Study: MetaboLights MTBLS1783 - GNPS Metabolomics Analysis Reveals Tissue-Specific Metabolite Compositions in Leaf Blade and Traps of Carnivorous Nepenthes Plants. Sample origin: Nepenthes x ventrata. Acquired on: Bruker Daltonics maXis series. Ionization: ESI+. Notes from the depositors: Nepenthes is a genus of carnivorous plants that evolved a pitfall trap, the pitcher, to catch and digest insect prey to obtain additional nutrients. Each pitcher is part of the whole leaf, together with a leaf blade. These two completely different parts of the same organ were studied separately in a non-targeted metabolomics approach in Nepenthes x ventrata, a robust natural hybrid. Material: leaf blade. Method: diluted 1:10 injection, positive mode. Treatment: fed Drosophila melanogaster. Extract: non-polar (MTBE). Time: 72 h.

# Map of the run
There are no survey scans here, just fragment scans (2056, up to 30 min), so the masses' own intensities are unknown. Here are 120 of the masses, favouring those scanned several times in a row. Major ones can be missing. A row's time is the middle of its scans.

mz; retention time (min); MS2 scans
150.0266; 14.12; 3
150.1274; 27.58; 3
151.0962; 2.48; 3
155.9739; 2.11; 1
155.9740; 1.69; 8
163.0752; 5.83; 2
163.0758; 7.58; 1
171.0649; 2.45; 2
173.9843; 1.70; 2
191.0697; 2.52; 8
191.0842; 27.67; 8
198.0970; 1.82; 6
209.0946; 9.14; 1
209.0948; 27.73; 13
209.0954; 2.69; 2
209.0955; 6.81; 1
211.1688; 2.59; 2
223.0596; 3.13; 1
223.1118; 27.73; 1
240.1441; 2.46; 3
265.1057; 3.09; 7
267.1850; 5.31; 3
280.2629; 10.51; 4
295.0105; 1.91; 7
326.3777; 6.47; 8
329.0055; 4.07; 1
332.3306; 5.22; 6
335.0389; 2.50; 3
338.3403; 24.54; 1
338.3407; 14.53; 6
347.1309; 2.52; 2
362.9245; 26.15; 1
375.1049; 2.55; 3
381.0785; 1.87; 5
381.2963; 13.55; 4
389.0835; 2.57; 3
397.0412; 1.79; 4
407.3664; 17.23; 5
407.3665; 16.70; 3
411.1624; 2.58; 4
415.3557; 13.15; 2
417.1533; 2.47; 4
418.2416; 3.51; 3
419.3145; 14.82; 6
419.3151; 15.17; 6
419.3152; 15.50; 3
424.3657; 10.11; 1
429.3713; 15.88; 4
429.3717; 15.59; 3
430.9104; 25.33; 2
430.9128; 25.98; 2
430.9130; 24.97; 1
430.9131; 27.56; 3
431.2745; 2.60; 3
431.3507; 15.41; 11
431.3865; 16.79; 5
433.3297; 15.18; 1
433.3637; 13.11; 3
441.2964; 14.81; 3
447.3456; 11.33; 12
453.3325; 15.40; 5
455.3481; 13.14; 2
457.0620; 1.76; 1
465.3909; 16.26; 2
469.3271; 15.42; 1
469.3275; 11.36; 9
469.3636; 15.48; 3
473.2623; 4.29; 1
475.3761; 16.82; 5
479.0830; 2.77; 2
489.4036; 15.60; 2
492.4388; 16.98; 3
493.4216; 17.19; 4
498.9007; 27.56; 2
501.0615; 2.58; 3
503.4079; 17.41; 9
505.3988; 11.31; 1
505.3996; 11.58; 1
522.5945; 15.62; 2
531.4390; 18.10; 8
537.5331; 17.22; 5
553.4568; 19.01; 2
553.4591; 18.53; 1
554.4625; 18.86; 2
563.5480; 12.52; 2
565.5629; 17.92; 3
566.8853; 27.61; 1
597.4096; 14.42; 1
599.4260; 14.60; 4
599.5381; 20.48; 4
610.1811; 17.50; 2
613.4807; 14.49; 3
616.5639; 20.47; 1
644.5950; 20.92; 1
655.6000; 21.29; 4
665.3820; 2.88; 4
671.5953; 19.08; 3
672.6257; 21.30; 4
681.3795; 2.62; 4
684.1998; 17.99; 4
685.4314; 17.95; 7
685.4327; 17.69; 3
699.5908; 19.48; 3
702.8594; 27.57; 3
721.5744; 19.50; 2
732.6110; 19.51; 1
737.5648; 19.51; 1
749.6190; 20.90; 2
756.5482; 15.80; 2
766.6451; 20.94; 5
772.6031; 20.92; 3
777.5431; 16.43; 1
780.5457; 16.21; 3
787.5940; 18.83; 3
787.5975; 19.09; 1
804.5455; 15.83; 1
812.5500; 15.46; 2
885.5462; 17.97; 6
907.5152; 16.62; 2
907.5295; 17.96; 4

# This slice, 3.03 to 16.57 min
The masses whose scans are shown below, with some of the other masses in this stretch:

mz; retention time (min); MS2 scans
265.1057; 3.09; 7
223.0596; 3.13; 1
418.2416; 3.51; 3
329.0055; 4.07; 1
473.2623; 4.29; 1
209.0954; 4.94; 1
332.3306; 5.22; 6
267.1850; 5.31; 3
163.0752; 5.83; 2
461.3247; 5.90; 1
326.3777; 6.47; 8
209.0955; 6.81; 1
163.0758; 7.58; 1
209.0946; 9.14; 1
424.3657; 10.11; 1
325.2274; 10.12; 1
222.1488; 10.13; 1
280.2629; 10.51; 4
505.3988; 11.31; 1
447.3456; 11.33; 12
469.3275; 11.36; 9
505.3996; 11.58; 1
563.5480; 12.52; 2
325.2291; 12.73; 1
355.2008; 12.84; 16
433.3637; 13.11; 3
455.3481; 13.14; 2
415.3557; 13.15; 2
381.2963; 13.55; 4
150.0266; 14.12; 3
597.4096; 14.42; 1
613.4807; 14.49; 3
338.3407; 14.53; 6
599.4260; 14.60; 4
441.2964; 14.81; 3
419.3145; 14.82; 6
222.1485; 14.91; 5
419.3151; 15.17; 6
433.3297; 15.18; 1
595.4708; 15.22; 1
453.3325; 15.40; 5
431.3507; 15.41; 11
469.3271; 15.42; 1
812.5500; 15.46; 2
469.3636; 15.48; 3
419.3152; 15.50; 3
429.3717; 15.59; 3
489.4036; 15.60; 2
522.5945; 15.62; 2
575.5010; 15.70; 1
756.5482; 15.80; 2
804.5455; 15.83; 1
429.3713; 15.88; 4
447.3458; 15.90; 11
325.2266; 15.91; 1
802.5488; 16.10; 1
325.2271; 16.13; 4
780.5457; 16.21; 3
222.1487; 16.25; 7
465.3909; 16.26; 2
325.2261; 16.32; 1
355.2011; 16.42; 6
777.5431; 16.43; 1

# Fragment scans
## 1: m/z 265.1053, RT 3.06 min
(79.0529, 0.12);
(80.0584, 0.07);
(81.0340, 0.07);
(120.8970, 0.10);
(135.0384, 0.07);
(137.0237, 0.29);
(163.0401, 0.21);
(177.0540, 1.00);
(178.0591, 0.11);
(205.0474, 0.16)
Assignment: Ion formula probably C14H17O5+. A better scan would help confirm this.
Peaks: 177.0540 C10H9O3+ (C4H8O2 lost); 137.0237 C7H5O3+; 81.0340 C5H5O+

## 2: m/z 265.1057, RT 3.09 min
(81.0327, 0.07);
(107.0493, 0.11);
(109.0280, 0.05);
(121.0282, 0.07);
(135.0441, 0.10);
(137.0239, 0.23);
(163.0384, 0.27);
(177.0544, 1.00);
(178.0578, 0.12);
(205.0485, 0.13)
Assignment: Likely formula C14H16O5 ([M+H]+, ion C14H17O5+).
Peaks: 205.0485 C11H9O4+ (C3H8O lost); 177.0544 C10H9O3+ (C4H8O2 lost); 163.0384 C9H7O3+; 137.0239 C7H5O3+; 135.0441 C8H7O2+; 121.0282 C7H5O2+; 109.0280 C6H5O2+; 107.0493 C7H7O+; 81.0327 C5H5O+

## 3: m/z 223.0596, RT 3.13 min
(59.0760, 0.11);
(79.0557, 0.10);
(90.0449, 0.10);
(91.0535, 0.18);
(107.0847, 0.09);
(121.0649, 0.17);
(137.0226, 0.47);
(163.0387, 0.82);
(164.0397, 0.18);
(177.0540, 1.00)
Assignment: Likely formula C11H10O5 ([M+H]+, ion C11H11O5+).
Peaks: 177.0540 C10H9O3+ (CH2O2 lost); 163.0387 C9H7O3+ (C2H4O2 lost); 137.0226 C7H5O3+ (C4H6O2 lost); 121.0649 C8H9O+; 107.0847 C8H11+; 91.0535 C7H7+

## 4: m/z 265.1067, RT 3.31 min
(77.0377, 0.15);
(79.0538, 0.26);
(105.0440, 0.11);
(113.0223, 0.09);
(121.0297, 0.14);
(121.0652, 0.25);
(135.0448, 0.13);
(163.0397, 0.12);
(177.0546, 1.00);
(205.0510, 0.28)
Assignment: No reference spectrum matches. No formula scored well. Low-mass fragments fit 121.0652 C8H9O+, 113.0223 C5H5O3+, 105.0440 C6H5N2+, 79.0538 C6H7+, 77.0377 C6H5+.

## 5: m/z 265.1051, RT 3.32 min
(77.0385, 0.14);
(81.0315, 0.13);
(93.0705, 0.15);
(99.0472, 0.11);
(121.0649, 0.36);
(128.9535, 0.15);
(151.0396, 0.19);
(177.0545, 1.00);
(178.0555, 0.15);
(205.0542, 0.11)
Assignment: Ion formula probably C14H17O5+. A better scan would help confirm this.
Peaks: 177.0545 C10H9O3+ (C4H8O2 lost); 151.0396 C8H7O3+; 121.0649 C8H9O+; 93.0705 C7H9+; 77.0385 C6H5+

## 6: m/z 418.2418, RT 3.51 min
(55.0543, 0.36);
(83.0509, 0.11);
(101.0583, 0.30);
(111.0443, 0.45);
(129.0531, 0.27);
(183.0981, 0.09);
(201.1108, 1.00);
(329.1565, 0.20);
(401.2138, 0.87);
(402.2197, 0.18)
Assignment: Ion formula probably C20H36NO8+. A better scan would help confirm this.

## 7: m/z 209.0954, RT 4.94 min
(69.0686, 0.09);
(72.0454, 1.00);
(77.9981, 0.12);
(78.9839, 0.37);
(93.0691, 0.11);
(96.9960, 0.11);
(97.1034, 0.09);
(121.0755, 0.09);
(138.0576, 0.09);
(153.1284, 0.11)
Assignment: Ion formula probably C7H17N2O3S+. This spectrum alone may not be enough to confirm it.

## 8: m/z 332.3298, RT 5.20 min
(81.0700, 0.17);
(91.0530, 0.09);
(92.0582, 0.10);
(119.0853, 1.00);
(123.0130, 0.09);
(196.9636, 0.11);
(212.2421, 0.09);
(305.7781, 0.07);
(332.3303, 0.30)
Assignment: Ion formula probably C23H42N+. A better scan would help confirm this.
Peaks: 332.3303 C23H42N+ (precursor); 119.0853 C9H11+; 81.0700 C6H9+

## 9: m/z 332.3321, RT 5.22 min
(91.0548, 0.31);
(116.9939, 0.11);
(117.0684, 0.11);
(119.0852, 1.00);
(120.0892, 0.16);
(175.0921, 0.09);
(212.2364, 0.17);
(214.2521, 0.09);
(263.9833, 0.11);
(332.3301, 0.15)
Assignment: Tentatively dodecyl-[(4-ethylphenyl)methyl]-dimethylazanium, CCCCCCCCCCCC[N+](C)(C)Cc1ccc(CC)cc1 or a related isomer (C23H42N, [M]+). A better scan would help confirm this.
Peaks: 332.3301 C23H42N+ (precursor); 214.2521 C14H32N+; 212.2364 C14H30N+; 119.0852 C9H11+; 91.0548 C7H7+

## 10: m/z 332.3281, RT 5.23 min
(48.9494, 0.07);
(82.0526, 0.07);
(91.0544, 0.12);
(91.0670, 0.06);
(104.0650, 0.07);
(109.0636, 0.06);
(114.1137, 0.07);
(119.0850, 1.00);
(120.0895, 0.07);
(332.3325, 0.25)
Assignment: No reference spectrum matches. No formula scored well. Low-mass fragments fit 119.0850 C9H11+, 91.0544 C7H7+.

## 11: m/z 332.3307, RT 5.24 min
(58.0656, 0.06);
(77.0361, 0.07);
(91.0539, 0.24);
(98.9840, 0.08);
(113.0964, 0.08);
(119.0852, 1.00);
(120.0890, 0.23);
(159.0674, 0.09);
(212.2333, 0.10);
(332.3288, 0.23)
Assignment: Ion formula probably C23H42N+. A better scan would help confirm this.
Peaks: 332.3288 C23H42N+ (precursor); 119.0852 C9H11+; 91.0539 C7H7+; 58.0656 C3H8N+

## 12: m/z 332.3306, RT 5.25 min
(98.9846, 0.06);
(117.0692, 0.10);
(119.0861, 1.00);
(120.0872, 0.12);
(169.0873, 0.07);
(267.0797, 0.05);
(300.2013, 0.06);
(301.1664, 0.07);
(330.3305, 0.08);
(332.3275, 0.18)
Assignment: Tentatively dodecyl-[(4-ethylphenyl)methyl]-dimethylazanium, CCCCCCCCCCCC[N+](C)(C)Cc1ccc(CC)cc1 or a related isomer (C23H42N, [M]+). A better scan would help confirm this.
Peaks: 332.3275 C23H42N+ (precursor); 119.0861 C9H11+; 117.0692 C9H9+

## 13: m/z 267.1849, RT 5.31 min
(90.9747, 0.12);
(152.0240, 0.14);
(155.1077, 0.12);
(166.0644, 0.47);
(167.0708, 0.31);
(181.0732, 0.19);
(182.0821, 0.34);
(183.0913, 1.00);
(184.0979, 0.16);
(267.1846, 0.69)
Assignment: Ion formula C18H23N2+; adduct and structure open. A better scan would help confirm this.

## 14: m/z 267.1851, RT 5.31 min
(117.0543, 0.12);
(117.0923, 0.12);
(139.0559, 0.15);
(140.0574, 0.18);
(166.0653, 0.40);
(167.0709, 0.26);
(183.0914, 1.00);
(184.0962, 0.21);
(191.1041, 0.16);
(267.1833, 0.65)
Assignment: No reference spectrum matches. No formula scored well.

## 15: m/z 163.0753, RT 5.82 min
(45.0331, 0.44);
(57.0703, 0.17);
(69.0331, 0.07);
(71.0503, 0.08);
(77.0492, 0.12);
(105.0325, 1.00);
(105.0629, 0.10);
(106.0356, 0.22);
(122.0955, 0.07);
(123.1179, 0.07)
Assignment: Likely formula C10H10O2 ([M+H]+, ion C10H11O2+).
Peaks: 105.0325 C7H5O+ (C3H6O lost); 69.0331 C4H5O+ (C6H6O lost); 45.0331 C2H5O+
Structure candidates for C10H10O2 [M+H]+, most likely first: Benzoylacetone, CC(=O)CC(=O)c1ccccc1: 0.19; Allyl benzoate, C=CCOC(=O)c1ccccc1: 0.14; cyclopropyl benzoate, O=C(OC1CC1)c1ccccc1: 0.04; not listed: 0.63

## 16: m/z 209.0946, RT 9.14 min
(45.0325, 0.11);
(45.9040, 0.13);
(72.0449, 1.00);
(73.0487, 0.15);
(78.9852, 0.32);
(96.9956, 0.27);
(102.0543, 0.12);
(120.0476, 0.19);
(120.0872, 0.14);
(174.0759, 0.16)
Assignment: Ion formula probably C7H17N2O3S+. This spectrum alone may not be enough to confirm it.
Peaks: 120.0476 C4H10NOS+ (C3H7NO2 lost); 102.0543 C4H8NO2+; 96.9956 CH5O3S+; 78.9852 CH3O2S+; 72.0449 C3H6NO+; 45.0325 C2H5O+

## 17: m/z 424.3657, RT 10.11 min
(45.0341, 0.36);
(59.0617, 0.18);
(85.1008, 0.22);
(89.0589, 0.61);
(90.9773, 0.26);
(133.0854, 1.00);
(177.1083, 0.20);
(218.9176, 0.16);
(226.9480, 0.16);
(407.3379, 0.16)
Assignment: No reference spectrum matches. No formula scored well. Low-mass fragments fit 89.0589 C4H9O2+, 85.1008 C6H13+, 45.0341 C2H5O+.

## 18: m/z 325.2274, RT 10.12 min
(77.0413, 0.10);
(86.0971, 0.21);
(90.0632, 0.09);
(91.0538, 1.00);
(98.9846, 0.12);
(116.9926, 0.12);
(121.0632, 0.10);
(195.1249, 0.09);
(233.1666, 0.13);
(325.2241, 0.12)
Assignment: [M]+ of C21H29N2O, probably Denatonium, CC[N+](CC)(CC(=O)Nc1c(C)cccc1C)Cc1ccccc1. Likely class: Carboxylic acids and derivatives.
Peaks: 325.2241 C21H29N2O+ (precursor); 91.0538 C7H7+ benzyl/tropylium; 86.0971 C5H12N+
Structure candidates for C21H29N2O [M]+, most likely first: Denatonium, CC[N+](CC)(CC(=O)Nc1c(C)cccc1C)Cc1ccccc1: 0.85; not listed: 0.15

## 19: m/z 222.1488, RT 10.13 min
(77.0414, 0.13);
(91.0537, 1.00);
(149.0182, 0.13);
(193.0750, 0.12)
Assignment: Ion formula probably C13H20NO2+.
Peaks: 91.0537 C7H7+

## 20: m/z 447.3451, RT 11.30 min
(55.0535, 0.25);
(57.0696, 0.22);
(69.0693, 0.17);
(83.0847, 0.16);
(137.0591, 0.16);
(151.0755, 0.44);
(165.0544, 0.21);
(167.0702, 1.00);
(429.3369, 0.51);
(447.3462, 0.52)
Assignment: Ion formula C28H47O4+; adduct and structure open.
Peaks: 447.3462 C28H47O4+ (precursor); 429.3369 C28H45O3+ (H2O lost); 167.0702 C9H11O3+; 165.0544 C9H9O3+; 151.0755 C9H11O2+; 137.0591 C8H9O2+; 83.0847 C6H11+; 69.0693 C5H9+; 57.0696 C4H9+; 55.0535 C4H7+

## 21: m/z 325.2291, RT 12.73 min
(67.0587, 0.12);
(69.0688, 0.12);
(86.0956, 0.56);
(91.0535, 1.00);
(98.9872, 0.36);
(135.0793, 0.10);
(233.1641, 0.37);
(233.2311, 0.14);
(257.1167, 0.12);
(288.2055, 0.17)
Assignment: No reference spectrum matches. No formula scored well. Low-mass fragments fit 91.0535 C7H7+, 86.0956 C5H12N+.

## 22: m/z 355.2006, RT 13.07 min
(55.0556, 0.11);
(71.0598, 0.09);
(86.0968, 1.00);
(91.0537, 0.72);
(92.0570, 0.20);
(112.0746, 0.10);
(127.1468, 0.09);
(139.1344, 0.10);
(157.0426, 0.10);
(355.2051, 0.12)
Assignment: Ion formula C21H27N2O3+; adduct and structure open.
Peaks: 355.2051 C21H27N2O3+ (precursor); 112.0746 C6H10NO+; 91.0537 C7H7+; 86.0968 C5H12N+; 71.0598 C3H7N2+

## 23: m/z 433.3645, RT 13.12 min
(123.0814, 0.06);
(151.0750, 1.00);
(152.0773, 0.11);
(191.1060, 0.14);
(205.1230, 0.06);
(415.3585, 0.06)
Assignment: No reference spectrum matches. Ranked ion formulas (unconfirmed): C28H49O3+ 0.15.

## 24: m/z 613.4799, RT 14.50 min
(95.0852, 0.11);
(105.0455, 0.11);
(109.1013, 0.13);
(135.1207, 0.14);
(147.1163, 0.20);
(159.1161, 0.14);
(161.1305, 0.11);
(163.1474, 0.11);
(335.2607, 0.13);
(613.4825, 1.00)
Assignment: Ion formula C39H65O5+; adduct and structure open.
Peaks: 613.4825 C39H65O5+ (precursor); 163.1474 C12H19+; 159.1161 C12H15+; 147.1163 C11H15+; 109.1013 C8H13+; 95.0852 C7H11+

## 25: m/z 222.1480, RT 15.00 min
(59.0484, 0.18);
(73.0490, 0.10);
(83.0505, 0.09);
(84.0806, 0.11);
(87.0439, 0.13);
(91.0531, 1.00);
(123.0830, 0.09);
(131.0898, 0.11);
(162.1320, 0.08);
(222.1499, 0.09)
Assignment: Ion formula probably C13H20NO2+.
Peaks: 222.1499 C13H20NO2+ (precursor); 91.0531 C7H7+; 87.0439 C4H7O2+; 84.0806 C5H10N+; 59.0484 C3H7O+

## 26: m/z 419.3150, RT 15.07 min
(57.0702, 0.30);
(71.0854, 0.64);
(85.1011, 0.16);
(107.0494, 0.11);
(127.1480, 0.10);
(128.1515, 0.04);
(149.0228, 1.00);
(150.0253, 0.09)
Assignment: Level 4: C26H42O4 | [M+H]+.
Peaks: 149.0228 C8H5O3+; 127.1480 C9H19+; 107.0494 C7H7O+; 85.1011 C6H13+; 71.0854 C5H11+; 57.0702 C4H9+

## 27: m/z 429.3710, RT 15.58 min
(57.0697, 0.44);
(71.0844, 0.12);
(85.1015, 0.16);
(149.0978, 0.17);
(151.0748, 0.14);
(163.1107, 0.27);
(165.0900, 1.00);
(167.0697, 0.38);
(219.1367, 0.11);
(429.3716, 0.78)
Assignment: Ion formula C29H49O2+; adduct and structure open.
Peaks: 429.3716 C29H49O2+ (precursor); 219.1367 C14H19O2+; 165.0900 C10H13O2+; 163.1107 C11H15O+; 151.0748 C9H11O2+; 85.1015 C6H13+; 57.0697 C4H9+

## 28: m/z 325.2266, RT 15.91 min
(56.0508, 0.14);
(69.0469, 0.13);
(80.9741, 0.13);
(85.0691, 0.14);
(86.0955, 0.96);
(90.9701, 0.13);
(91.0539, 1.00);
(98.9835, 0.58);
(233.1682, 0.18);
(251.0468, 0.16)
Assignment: Ion formula C21H29N2O+; adduct and structure open.
Peaks: 91.0539 C7H7+; 86.0955 C5H12N+

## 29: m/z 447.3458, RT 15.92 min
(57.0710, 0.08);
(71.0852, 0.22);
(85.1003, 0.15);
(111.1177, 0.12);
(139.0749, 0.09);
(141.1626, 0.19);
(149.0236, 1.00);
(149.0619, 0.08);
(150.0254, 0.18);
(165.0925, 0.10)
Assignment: Likely formula C28H46O4 ([M+H]+, ion C28H47O4+).
Peaks: 149.0236 C8H5O3+; 141.1626 C10H21+; 139.0749 C8H11O2+; 85.1003 C6H13+; 71.0852 C5H11+

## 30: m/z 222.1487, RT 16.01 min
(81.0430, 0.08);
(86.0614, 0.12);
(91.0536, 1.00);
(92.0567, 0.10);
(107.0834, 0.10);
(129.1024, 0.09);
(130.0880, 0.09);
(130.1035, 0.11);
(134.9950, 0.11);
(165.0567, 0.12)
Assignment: Ion formula C13H20NO2+; adduct and structure open.
Peaks: 91.0536 C7H7+

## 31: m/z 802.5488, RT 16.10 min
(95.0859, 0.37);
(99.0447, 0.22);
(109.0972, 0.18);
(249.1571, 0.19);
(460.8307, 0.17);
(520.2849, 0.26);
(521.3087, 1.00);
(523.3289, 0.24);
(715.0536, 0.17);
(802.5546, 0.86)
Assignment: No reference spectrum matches. No formula scored well. Low-mass fragments fit 99.0447 C5H7O2+, 95.0859 C7H11+.

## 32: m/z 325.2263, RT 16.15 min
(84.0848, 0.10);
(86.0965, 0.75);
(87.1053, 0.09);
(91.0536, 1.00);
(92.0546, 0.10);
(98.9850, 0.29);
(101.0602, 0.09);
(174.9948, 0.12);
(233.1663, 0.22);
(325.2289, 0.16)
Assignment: Ion formula C21H29N2O+; adduct and structure open. A better scan would help confirm this.
Peaks: 325.2289 C21H29N2O+ (precursor); 91.0536 C7H7+; 86.0965 C5H12N+

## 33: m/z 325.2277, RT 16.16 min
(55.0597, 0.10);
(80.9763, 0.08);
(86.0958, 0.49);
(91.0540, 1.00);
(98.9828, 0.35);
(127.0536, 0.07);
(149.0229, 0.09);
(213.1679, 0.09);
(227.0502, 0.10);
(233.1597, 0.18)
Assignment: [M]+ of C21H29N2O, probably Denatonium, CC[N+](CC)(CC(=O)Nc1c(C)cccc1C)Cc1ccccc1. A better scan would help confirm this.
Peaks: 127.0536 C10H7+; 91.0540 C7H7+ benzyl/tropylium; 86.0958 C5H12N+
Structure candidates for C21H29N2O [M]+, most likely first: Denatonium, CC[N+](CC)(CC(=O)Nc1c(C)cccc1C)Cc1ccccc1: 0.84; not listed: 0.16

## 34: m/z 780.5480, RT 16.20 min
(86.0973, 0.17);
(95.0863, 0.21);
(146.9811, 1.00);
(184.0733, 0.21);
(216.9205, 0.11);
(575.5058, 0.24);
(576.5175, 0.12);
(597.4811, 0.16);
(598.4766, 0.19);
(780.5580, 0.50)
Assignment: Probably PC 34:2, C42H80NO8P, as [M+Na]+.
Peaks: 780.5580 C42H80NNaO8P+ (precursor); 575.5058 C40H65NO+•; 146.9811 C2H5NaO4P+; 95.0863 C7H11+

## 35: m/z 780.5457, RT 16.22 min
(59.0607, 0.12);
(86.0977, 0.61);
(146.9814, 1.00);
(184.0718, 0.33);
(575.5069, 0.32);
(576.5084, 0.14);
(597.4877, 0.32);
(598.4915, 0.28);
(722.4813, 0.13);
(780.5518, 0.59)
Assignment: A weak lead: PC 34:2, C42H80NO8P, [M+Na]+.
Peaks: 780.5518 C42H80NNaO8P+ (precursor); 722.4813 C39H72NaO8P+•; 598.4915 C33H70NNaO4P+; 597.4877 C39H65O4+; 575.5069 C40H65NO+•; 146.9814 C2H5NaO4P+

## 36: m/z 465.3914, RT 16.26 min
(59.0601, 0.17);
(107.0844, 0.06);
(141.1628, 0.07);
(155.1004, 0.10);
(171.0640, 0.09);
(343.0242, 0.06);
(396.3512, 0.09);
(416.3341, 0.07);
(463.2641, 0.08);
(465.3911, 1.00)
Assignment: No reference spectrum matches. No formula scored well. Low-mass fragments fit 141.1628 C10H21+, 59.0601 C2H7N2+.

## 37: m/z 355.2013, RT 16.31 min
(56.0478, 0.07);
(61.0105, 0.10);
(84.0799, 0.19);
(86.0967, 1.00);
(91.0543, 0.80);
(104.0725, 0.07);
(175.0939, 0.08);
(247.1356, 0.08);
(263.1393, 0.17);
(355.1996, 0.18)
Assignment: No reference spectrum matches. Ranked ion formulas (unconfirmed): C21H27N2O3+ 0.43. Low-mass fragments fit 91.0543 C7H7+, 86.0967 C5H12N+, 84.0799 C5H10N+.

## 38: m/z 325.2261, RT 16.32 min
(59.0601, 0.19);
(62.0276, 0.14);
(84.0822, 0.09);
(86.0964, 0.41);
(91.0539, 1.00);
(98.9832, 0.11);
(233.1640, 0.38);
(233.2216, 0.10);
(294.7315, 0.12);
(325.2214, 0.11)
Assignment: [M]+ of C21H29N2O, probably Denatonium, CC[N+](CC)(CC(=O)Nc1c(C)cccc1C)Cc1ccccc1. Likely class: Carboxylic acids and derivatives.
Peaks: 233.1640 C14H21N2O+ (C7H8 lost); 91.0539 C7H7+ benzyl/tropylium; 86.0964 C5H12N+; 59.0601 C2H7N2+
Structure candidates for C21H29N2O [M]+, most likely first: Denatonium, CC[N+](CC)(CC(=O)Nc1c(C)cccc1C)Cc1ccccc1: 0.85; not listed: 0.15

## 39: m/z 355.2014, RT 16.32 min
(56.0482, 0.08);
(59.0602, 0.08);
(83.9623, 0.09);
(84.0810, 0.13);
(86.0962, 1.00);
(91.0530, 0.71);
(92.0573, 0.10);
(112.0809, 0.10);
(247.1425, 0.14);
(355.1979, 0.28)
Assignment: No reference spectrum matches. No formula scored well. Low-mass fragments fit 86.0962 C5H12N+, 84.0810 C5H10N+, 59.0602 C2H7N2+.

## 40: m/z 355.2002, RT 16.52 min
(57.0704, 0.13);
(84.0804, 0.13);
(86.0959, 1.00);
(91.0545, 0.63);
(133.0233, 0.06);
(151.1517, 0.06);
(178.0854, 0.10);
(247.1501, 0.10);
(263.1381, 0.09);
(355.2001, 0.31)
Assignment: Ion formula probably C21H27N2O3+. A better scan would help confirm this.
Peaks: 355.2001 C21H27N2O3+ (precursor); 263.1381 C14H19N2O3+ (C7H8 lost); 178.0854 C10H12NO2+; 91.0545 C7H7+; 86.0959 C5H12N+; 84.0804 C5H10N+; 57.0704 C4H9+

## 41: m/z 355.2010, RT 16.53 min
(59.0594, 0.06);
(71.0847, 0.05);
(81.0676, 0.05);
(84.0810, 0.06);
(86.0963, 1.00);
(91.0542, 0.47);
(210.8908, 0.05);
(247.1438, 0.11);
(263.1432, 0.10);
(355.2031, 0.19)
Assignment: Ion formula probably C21H27N2O3+. A better scan would help confirm this.
Peaks: 355.2031 C21H27N2O3+ (precursor); 263.1432 C19H19O+ (C2H8N2O2 lost); 247.1438 C14H19N2O2+; 91.0542 C7H7+; 86.0963 C5H12N+; 84.0810 C5H10N+; 71.0847 C5H11+; 59.0594 C2H7N2+

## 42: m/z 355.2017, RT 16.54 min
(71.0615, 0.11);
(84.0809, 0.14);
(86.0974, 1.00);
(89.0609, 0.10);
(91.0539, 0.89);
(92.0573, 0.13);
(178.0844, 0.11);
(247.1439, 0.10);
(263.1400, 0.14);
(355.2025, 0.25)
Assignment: Ion formula probably C21H27N2O3+. A better scan would help confirm this.

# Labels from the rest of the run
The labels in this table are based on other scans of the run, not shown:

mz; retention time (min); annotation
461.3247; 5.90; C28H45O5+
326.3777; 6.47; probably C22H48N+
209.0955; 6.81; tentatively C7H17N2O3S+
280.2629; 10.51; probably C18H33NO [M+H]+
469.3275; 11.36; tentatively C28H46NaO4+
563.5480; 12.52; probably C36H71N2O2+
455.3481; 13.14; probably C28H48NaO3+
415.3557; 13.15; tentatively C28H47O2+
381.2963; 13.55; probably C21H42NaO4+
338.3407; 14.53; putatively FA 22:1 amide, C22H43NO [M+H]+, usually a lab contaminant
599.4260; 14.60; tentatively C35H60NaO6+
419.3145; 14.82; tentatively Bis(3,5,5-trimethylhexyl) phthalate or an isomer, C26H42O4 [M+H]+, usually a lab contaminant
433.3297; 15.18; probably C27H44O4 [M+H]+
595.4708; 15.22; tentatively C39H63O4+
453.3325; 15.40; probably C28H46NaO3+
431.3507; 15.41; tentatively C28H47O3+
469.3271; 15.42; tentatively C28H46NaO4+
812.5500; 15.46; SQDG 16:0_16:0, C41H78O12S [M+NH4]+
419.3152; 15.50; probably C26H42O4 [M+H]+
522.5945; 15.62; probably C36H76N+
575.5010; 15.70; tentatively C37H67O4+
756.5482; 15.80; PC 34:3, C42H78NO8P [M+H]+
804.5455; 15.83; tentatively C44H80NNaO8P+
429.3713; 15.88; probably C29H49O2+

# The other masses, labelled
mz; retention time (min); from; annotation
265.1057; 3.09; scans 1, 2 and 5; probably C14H16O5 [M+H]+
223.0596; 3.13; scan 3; probably C11H10O5 [M+H]+
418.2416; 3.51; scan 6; tentatively C20H36NO8+
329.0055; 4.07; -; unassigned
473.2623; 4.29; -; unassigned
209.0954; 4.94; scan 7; tentatively C7H17N2O3S+
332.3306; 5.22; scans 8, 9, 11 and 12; tentatively dodecyl-[(4-ethylphenyl)methyl]-dimethylazanium or an isomer, C23H42N [M]+, usually a lab contaminant
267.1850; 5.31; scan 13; probably C18H23N2+
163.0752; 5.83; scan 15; probably C10H10O2 [M+H]+
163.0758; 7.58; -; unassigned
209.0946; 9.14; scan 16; tentatively C7H17N2O3S+
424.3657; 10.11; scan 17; unassigned
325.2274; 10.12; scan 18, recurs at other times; likely Denatonium, C21H29N2O [M]+, usually a lab contaminant (perhaps background, or a peak's tail)
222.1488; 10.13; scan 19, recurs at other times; tentatively C13H20NO2+ (perhaps background, or a peak's tail)
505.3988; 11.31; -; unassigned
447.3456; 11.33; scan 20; C28H47O4+
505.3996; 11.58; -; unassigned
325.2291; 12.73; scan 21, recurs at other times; unassigned (perhaps background, or a peak's tail)
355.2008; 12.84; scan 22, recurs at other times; C21H27N2O3+ (perhaps background, or a peak's tail)
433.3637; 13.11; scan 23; unassigned
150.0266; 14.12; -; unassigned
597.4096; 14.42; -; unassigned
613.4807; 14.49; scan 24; C39H65O5+
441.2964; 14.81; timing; probably [M+Na]+ of the molecule that gives 419.3145 (tentatively Bis(3,5,5-trimethylhexyl) phthalate or an isomer), usually a lab contaminant
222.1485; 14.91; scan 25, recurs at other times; tentatively C13H20NO2+ (perhaps background, or a peak's tail)
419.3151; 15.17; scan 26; probably C26H42O4 [M+H]+
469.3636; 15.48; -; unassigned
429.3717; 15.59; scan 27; C29H49O2+
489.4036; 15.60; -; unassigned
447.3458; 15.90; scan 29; probably C28H46O4 [M+H]+
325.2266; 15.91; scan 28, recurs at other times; C21H29N2O+ (perhaps background, or a peak's tail)
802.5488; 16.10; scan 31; unassigned
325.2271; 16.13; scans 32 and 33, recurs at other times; likely Denatonium, C21H29N2O [M]+, usually a lab contaminant (perhaps background, or a peak's tail)
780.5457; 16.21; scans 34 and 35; likely PC 34:2, C42H80NO8P [M+Na]+
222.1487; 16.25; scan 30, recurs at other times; C13H20NO2+ (perhaps background, or a peak's tail)
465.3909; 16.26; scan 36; unassigned
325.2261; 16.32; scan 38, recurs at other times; likely Denatonium, C21H29N2O [M]+, usually a lab contaminant (perhaps background, or a peak's tail)
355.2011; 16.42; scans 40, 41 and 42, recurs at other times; tentatively C21H27N2O3+ (perhaps background, or a peak's tail)
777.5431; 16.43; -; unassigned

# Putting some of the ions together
- At 14.82 min, 2 masses probably come from one molecule, tentatively Bis(3,5,5-trimethylhexyl) phthalate or an isomer (C26H42O4), usually a lab contaminant: 419.3145 [M+H]+ and 441.2964 [M+Na]+.